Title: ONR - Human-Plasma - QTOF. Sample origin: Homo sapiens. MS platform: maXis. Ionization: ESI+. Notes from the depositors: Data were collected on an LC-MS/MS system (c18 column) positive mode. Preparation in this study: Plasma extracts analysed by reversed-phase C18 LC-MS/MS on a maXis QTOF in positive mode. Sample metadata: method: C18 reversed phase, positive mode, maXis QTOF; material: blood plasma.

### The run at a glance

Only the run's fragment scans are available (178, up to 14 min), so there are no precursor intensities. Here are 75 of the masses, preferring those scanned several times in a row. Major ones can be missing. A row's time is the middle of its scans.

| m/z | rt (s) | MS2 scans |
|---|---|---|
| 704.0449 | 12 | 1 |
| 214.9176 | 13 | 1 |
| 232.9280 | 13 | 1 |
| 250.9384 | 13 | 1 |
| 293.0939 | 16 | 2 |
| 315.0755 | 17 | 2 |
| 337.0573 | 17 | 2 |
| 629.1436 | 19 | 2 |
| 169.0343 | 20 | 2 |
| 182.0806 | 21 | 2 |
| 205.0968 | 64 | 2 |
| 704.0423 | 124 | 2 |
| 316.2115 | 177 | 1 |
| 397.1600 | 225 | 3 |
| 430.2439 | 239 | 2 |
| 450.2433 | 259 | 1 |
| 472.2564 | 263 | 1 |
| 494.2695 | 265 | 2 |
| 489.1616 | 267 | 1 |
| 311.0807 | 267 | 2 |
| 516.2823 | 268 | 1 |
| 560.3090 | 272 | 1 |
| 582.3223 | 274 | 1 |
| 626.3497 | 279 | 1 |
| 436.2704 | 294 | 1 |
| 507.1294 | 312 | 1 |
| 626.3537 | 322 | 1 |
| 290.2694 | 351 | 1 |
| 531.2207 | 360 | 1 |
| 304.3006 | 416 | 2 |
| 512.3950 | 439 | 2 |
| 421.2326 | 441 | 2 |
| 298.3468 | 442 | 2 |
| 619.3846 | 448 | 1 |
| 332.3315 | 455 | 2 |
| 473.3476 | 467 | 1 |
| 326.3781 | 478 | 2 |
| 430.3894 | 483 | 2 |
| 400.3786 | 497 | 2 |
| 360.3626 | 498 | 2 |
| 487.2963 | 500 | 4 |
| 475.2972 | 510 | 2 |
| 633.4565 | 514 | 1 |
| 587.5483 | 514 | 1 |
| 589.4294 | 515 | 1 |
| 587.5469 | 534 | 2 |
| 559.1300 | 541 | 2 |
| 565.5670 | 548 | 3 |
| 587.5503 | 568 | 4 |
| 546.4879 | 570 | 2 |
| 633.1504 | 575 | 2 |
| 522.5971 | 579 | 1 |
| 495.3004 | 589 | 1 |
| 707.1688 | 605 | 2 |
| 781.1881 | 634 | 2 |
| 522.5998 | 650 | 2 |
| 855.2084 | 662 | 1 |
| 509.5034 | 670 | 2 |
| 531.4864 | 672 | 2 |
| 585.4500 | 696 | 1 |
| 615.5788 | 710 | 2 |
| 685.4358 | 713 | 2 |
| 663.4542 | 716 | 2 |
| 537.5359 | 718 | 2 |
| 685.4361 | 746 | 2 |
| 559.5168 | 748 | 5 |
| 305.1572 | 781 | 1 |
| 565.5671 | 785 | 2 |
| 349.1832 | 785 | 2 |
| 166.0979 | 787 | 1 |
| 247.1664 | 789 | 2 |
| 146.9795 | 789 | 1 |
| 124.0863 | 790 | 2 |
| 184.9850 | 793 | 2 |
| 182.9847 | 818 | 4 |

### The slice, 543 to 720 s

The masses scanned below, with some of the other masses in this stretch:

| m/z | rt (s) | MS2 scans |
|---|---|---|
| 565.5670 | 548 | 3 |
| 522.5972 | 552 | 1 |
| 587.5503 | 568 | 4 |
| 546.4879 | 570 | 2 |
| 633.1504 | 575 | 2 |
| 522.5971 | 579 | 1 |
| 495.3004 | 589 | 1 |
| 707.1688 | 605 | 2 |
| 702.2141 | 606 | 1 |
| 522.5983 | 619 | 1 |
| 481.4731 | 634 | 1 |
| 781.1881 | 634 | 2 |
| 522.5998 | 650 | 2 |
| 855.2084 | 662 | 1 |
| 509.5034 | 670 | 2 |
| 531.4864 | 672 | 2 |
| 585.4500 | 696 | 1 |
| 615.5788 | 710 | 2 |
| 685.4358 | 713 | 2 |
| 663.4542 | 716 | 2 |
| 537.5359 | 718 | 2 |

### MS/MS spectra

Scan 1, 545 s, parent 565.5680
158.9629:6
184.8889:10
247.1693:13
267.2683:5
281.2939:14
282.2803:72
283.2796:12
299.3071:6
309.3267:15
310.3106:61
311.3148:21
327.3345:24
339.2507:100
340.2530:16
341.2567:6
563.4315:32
The ion is C36H73N2O2+.

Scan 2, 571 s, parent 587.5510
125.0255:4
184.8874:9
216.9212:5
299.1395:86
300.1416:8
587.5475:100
Best ion formula, uncertain: C36H72N2NaO2+. Another ion of the same compound would help confirm this.

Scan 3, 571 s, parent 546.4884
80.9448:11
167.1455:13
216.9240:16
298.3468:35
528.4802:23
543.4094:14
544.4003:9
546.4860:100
Best ion formula, uncertain: C35H64NO3+. This scan alone may not settle the call.

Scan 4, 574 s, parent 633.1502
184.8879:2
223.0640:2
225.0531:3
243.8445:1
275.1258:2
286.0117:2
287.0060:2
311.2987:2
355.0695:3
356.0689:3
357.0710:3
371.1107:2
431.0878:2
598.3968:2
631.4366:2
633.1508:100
Likely siloxane background ion. This scan alone may not settle the call.

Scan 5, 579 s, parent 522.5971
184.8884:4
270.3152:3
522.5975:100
The ion is C36H76N+. This scan alone may not settle the call.

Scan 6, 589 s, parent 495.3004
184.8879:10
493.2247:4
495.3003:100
Best ion formula, uncertain: C33H39N2O2+. This scan alone may not settle the call.

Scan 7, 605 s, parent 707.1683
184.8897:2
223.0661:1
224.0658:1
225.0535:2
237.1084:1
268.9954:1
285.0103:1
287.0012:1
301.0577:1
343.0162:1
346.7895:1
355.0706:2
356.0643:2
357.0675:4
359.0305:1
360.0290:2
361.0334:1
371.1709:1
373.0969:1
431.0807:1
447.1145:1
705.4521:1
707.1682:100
Likely siloxane background ion. This scan alone may not settle the call.

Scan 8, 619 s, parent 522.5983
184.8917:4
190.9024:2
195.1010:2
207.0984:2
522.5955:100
Best ion formula, uncertain: C36H76N+.

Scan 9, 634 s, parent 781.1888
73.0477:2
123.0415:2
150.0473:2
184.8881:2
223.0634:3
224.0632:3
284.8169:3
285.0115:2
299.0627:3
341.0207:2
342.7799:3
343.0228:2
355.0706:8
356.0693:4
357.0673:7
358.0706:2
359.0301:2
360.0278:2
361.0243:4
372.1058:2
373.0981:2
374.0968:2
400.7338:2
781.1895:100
Likely siloxane background ion.

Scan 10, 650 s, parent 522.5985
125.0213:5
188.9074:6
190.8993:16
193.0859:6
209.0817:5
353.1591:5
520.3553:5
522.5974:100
Best ion formula, uncertain: C36H76N+.

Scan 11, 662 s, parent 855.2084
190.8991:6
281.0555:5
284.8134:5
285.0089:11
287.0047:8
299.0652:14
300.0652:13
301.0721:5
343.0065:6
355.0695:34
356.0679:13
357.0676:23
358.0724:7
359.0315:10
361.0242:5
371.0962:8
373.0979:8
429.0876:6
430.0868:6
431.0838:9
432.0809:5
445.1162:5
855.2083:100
Likely siloxane background ion.

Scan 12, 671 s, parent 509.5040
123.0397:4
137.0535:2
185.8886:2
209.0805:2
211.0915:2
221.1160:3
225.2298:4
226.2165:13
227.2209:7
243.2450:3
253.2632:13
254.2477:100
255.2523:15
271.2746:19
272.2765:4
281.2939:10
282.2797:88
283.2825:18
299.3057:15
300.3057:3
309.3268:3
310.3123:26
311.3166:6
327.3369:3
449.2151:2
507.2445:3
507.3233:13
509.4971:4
The ion is C32H65N2O2+. This scan alone may not settle the call.

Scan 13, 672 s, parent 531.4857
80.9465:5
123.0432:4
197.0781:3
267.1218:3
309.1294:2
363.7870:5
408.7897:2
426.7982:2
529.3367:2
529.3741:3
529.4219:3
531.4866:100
The ion is C32H64N2NaO2+. Another ion of the same compound would help confirm this.

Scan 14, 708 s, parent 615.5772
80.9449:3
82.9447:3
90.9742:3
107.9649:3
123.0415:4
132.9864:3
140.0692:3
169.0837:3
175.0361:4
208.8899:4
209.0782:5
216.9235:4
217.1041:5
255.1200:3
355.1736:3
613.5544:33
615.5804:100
The ion is C38H76N2NaO2+. Another ion of the same compound would help confirm this.

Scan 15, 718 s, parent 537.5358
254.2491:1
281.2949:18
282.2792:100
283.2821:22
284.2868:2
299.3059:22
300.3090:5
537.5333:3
Tentatively N-[2-(hexadecanoylamino)ethyl]hexadecanamide, CCCCCCCCCCCCCCCC(=O)NCCNC(=O)CCCCCCCCCCCCCCC or a related isomer (C34H68N2O2, [M+H]+). Class: Fatty Acyls.
Assigned peaks:
m/z 537.5333 precursor
m/z 282.2792 C18H36NO+
m/z 281.2949 C18H37N2+

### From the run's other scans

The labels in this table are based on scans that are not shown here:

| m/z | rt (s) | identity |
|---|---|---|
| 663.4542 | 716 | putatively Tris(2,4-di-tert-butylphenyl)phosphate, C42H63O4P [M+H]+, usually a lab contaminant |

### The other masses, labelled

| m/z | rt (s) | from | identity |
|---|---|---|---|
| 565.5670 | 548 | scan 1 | probably C36H73N2O2+ |
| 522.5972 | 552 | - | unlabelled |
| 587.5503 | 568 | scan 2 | tentatively C36H72N2NaO2+ |
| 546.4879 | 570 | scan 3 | tentatively C35H64NO3+ |
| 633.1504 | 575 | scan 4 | probably a siloxane background ion |
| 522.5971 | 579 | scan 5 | probably C36H76N+ |
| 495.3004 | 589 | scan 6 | tentatively C33H39N2O2+ |
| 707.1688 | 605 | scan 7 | probably a siloxane background ion |
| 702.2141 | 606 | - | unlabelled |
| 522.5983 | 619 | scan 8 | tentatively C36H76N+ |
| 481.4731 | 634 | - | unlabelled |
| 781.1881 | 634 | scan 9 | probably a siloxane background ion |
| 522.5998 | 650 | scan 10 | tentatively C36H76N+ |
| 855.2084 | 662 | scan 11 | probably a siloxane background ion |
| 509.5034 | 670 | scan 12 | probably C32H65N2O2+ |
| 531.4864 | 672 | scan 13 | probably C32H64N2NaO2+ |
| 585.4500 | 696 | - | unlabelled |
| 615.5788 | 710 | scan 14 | probably C38H76N2NaO2+ |
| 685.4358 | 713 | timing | probably [M+Na]+ of the molecule that gives 663.4542 (putatively Tris(2,4-di-tert-butylphenyl)phosphate), usually a lab contaminant |
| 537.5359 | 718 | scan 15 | tentatively N-[2-(hexadecanoylamino)ethyl]hexadecanamide or an isomer, C34H68N2O2 [M+H]+, usually a lab contaminant |

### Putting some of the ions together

- At 716 s, 2 masses probably come from one molecule, putatively Tris(2,4-di-tert-butylphenyl)phosphate (C42H63O4P), usually a lab contaminant: 663.4542 [M+H]+ and 685.4358 [M+Na]+.